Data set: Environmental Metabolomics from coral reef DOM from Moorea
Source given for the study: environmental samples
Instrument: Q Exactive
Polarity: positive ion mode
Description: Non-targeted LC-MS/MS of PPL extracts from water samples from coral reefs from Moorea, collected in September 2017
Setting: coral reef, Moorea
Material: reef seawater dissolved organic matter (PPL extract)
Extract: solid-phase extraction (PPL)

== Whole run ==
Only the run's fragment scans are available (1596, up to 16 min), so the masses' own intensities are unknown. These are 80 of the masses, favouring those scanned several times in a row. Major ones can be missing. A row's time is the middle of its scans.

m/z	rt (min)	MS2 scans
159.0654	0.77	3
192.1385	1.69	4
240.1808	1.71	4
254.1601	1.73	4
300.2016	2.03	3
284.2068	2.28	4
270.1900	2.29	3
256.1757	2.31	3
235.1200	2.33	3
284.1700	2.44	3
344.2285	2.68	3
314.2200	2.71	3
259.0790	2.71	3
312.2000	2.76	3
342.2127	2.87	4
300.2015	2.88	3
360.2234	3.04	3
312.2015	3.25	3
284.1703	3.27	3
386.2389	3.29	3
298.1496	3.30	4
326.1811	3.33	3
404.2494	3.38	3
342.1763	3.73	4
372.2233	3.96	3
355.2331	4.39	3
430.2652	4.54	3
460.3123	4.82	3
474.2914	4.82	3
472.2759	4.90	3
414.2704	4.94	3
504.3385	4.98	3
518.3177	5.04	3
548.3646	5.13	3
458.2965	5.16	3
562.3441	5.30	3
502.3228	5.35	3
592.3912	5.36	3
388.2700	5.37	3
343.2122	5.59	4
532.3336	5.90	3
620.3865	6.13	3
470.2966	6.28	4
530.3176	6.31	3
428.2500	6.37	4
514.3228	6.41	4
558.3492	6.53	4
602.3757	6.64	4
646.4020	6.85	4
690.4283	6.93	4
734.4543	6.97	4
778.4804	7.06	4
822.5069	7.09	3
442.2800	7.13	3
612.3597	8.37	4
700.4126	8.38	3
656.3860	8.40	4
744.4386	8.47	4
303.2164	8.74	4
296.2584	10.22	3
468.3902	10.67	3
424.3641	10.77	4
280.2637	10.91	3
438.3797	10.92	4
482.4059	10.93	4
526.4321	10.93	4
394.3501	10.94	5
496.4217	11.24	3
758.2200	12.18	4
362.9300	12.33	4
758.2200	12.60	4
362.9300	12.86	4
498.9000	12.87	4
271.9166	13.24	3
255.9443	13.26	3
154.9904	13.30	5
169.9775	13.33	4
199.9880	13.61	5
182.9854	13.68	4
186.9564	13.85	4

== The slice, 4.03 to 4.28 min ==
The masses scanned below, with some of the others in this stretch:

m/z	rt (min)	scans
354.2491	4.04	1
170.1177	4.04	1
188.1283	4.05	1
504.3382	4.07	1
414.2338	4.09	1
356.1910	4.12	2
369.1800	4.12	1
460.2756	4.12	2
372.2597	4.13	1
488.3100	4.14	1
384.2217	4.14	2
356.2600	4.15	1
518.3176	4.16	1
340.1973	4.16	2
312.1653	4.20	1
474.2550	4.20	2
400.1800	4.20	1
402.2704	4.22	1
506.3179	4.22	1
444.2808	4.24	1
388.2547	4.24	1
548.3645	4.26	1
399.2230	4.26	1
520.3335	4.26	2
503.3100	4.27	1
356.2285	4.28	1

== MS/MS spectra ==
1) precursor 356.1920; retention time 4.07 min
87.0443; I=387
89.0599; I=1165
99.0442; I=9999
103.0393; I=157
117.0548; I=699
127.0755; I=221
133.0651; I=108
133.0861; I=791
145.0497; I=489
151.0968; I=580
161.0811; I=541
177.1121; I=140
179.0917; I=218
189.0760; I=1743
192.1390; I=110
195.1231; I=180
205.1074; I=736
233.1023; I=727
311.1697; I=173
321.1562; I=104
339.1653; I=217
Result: Ion C14H30NO9+, likely [M+NH4]+ of C14H26O9; structure open. (p = 0.88).
Ranked candidates for C14H26O9 [M+NH4]+:
  0.46 O=C(O)CCOCCOCCOCCOCCOCCC(=O)O
  0.54 none of these

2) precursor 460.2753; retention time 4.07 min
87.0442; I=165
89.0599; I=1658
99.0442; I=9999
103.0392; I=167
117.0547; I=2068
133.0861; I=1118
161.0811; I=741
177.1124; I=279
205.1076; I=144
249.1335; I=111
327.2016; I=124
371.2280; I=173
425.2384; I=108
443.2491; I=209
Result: Assigned ions: 161.0811 C7H13O4+, 117.0547 C5H9O3+, 99.0442 C5H7O2+, 89.0599 C4H9O2+. Ion C19H42NO11+, likely [M+NH4]+ of C19H38O11; structure open. (p = 0.89)

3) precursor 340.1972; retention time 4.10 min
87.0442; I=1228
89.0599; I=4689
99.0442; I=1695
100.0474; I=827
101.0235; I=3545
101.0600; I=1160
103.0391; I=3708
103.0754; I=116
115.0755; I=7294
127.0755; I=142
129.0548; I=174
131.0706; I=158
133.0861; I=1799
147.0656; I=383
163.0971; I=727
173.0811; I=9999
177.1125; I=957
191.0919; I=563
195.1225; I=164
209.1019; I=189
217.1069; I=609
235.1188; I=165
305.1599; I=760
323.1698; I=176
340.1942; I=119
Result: Assigned ions: 173.0811 C8H13O4+, 115.0755 C6H11O2+, 103.0391 C4H7O3+, 101.0235 C4H5O3+, 99.0442 C5H7O2+, 89.0599 C4H9O2+. Ion C14H30NO8+, likely [M+NH4]+ of C14H26O8; structure open. (p = 0.98)

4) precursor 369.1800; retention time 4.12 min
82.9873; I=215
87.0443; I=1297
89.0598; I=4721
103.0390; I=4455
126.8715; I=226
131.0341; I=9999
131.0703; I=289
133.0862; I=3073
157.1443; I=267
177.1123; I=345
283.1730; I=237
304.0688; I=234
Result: By mass alone: 131.0341 C5H7O4+, 103.0390 C4H7O3+, 89.0598 C4H9O2+, 87.0443 C4H7O2+. Often a marker: 89.0598 (polyethylene glycol unit); isomers are possible.

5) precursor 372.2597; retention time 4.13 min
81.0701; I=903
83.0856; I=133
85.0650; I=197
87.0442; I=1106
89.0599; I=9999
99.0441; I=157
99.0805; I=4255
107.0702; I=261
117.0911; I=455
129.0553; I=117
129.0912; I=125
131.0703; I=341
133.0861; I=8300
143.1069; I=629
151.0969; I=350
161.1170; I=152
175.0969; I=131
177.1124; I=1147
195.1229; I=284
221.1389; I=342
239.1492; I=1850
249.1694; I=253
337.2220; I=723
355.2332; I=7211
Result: Peaks explained: 355.2332 C16H35O8+, 99.0805 C6H11O+, 89.0599 C4H9O2+. Ion C16H38NO8+, likely [M+NH4]+ of C16H34O8; structure open. (p = 0.99)

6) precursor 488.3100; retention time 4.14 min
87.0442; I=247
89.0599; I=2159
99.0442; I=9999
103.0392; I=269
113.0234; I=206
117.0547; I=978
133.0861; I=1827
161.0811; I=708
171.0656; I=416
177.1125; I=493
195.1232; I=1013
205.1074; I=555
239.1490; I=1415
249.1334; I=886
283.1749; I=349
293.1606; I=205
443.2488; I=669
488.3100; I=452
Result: Tentative formulas, best first: C23H48NNaO6P+ 0.14. By mass alone: 161.0811 C7H13O4+, 117.0547 C5H9O3+, 99.0442 C5H7O2+, 89.0599 C4H9O2+. Often a marker: 89.0599 (polyethylene glycol unit); isomers are possible.

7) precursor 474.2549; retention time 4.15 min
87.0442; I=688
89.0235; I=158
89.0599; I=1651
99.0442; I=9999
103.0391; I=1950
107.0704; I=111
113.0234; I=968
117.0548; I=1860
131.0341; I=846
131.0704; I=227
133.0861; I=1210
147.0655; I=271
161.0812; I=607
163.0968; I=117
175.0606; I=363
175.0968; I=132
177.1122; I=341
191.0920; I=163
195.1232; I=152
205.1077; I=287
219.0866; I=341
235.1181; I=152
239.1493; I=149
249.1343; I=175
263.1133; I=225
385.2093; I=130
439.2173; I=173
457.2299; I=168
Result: Peaks explained: 117.0548 C5H9O3+, 103.0391 C4H7O3+, 99.0442 C5H7O2+. Ion C19H40NO12+, likely [M+NH4]+ of C19H36O12; structure open. (p = 0.88)

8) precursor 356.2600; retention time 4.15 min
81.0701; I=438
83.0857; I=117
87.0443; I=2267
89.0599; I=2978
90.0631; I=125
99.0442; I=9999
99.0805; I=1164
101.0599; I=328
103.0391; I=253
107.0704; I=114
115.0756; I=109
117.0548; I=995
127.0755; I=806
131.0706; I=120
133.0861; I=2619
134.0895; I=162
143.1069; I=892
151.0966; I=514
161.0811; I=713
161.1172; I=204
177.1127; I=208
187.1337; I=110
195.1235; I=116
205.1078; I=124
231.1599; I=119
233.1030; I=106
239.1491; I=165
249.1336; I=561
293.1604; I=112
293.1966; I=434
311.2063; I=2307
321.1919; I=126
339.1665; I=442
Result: By mass alone: 117.0548 C5H9O3+, 99.0805 C6H11O+, 99.0442 C5H7O2+, 89.0599 C4H9O2+, 87.0443 C4H7O2+. Often a marker: 89.0599 (polyethylene glycol unit); isomers are possible.

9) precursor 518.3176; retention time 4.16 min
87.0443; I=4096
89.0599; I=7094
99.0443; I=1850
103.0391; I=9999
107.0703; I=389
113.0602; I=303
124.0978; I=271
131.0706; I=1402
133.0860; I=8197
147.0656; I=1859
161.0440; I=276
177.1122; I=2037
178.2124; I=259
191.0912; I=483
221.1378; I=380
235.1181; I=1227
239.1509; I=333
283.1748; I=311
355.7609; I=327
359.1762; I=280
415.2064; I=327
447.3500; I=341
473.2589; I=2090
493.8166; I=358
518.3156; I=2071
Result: Assigned product ions: 473.2589 C20H41O12+, 147.0656 C6H11O4+, 103.0391 C4H7O3+, 99.0443 C5H7O2+, 89.0599 C4H9O2+, 87.0443 C4H7O2+. Ion C22H48NO12+, likely [M+NH4]+ of C22H44O12; structure open. (p = 0.92). Likely class: Carboxylic acids and derivatives.
Ranked candidates for C22H44O12 [M+NH4]+:
  0.20 CCOC(=O)COCCOCCOCCOCCOCCOCCOCCOCCOCCO (in silico)
  0.03 COC(=O)CCOCCOCCOCCOCCOCCOCCOCCOCCOCCO
  0.77 none of these

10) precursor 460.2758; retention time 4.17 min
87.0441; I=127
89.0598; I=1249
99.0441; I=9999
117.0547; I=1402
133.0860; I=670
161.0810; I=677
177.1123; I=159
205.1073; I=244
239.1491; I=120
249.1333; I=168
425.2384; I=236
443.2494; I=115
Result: Peaks explained: 117.0547 C5H9O3+, 99.0441 C5H7O2+, 89.0598 C4H9O2+. Ion C19H42NO11+, likely [M+NH4]+ of C19H38O11; structure open. (p = 0.96).
Ranked candidates for C19H38O11 [M+NH4]+:
  0.20 O=C(O)CCOCCOCCOCCOCCOCCOCCOCCOCCO
  0.15 O=C(CCOCCOCCOCCOCCO)OCCOCCOCCOCCO (in silico)
  0.65 none of these

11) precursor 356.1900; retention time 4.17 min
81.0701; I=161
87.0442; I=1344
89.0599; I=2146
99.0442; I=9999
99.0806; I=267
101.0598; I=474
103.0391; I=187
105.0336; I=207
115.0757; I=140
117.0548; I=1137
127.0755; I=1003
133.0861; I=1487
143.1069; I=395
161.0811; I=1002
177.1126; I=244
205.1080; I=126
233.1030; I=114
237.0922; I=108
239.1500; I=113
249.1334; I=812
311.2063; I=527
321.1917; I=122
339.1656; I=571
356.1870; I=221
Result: Tentative formulas, best first: C18H30NO4S+ 0.47. By mass alone: 127.0755 C7H11O2+, 117.0548 C5H9O3+, 99.0442 C5H7O2+, 89.0599 C4H9O2+, 87.0442 C4H7O2+. Often a marker: 89.0599 (polyethylene glycol unit); isomers are possible.

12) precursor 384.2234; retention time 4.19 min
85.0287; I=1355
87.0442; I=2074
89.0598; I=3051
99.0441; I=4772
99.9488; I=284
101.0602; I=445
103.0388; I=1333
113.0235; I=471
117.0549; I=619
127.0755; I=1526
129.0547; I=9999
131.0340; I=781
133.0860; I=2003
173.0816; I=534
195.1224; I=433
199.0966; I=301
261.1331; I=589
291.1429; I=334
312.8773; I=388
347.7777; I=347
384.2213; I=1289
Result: Fragments: 129.0547 C6H9O3+, 99.0441 C5H7O2+, 89.0598 C4H9O2+. Ion formula probably C16H34NO9+. (p = 0.68).
Ranked candidates for C16H30O9 [M+NH4]+:
  0.11 OCCOCCOCCOC=COC=COCCOCCOCCO
  0.89 none of these

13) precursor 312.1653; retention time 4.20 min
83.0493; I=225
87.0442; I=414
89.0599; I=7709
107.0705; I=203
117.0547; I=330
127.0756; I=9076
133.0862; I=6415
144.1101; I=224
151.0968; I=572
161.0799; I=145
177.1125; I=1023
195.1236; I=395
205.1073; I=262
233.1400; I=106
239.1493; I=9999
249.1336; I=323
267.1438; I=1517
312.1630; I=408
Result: Assigned product ions: 239.1493 C10H23O6+, 127.0756 C7H11O2+, 89.0599 C4H9O2+. Level 4: C12H22O8 | [M+NH4]+.

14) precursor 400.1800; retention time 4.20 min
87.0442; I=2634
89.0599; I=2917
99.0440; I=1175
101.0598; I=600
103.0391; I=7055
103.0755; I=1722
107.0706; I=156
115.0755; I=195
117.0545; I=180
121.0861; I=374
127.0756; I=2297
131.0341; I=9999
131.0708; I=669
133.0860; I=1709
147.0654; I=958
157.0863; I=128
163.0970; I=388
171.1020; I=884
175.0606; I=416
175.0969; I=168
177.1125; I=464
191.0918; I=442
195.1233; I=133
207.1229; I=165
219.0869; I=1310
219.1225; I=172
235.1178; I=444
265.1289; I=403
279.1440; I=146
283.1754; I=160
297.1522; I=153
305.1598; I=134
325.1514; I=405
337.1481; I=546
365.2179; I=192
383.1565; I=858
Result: Tentative formulas, best first: C19H30NO6S+ 0.59. Assuming C19H30NO6S+: fragments: 131.0341 C5H7O4+, 127.0756 C7H11O2+, 103.0755 C5H11O2+, 103.0391 C4H7O3+, 89.0599 C4H9O2+, 87.0442 C4H7O2+.

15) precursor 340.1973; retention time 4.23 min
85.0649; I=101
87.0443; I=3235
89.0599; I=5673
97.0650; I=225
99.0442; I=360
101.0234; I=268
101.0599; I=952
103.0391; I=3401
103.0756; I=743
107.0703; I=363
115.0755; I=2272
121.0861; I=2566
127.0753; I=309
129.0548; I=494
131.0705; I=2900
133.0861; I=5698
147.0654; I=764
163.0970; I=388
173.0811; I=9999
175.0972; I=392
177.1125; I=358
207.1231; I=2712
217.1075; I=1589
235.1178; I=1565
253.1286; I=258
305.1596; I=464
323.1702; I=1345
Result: Assigned product ions: 173.0811 C8H13O4+, 103.0391 C4H7O3+, 89.0599 C4H9O2+. Ion C14H30NO8+, likely [M+NH4]+ of C14H26O8; structure open. (p = 0.99)

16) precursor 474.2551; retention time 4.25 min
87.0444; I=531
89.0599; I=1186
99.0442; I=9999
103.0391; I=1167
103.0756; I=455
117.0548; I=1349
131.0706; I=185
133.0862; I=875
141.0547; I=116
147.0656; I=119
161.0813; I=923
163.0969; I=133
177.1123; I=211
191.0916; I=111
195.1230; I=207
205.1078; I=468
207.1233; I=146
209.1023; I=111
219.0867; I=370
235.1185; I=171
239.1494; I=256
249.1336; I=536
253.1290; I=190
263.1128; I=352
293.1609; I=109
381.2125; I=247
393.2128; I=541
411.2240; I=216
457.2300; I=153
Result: Assigned ions: 117.0548 C5H9O3+, 99.0442 C5H7O2+, 89.0599 C4H9O2+. Ion C19H40NO12+, likely [M+NH4]+ of C19H36O12; structure open. (p = 0.87)

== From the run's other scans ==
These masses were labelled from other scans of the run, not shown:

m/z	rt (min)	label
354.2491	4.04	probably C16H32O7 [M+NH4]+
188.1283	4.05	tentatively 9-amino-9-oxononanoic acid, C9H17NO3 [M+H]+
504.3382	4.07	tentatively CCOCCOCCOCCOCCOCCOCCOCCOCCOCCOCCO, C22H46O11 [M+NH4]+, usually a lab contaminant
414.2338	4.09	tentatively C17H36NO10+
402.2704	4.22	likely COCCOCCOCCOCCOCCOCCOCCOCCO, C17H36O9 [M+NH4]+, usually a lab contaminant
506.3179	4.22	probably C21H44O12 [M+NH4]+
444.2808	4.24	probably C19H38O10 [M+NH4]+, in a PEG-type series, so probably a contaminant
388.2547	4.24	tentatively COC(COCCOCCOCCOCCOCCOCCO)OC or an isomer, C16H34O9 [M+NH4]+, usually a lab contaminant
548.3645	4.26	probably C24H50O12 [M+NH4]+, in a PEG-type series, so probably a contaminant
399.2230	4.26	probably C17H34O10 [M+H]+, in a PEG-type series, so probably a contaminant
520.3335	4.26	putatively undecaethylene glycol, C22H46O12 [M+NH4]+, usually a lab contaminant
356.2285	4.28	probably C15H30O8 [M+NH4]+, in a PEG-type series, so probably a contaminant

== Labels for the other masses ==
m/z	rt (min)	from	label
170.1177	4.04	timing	probably [M+H-H2O]+ of the molecule that gives 188.1283 (tentatively 9-amino-9-oxononanoic acid)
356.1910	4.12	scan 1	probably C14H26O9 [M+NH4]+, in a PEG-type series, so probably a contaminant
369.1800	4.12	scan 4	not assigned
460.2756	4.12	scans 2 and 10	probably C19H38O11 [M+NH4]+, in a PEG-type series, so probably a contaminant
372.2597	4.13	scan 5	probably C16H34O8 [M+NH4]+, in a PEG-type series, so probably a contaminant
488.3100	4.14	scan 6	not assigned
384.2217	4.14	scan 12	tentatively C16H34NO9+
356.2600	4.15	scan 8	not assigned
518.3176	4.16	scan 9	probably C22H44O12 [M+NH4]+, in a PEG-type series, so probably a contaminant
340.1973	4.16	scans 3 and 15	probably C14H26O8 [M+NH4]+, in a PEG-type series, so probably a contaminant
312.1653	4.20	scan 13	probably C12H22O8 [M+NH4]+, in a PEG-type series, so probably a contaminant
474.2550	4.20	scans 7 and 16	probably C19H36O12 [M+NH4]+, in a PEG-type series, so probably a contaminant
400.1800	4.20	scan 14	not assigned
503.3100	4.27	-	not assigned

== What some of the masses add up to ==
- At 4.05 min, 2 masses probably come from one molecule, tentatively 9-amino-9-oxononanoic acid (C9H17NO3): 188.1283 [M+H]+ and 170.1177 [M+H-H2O]+.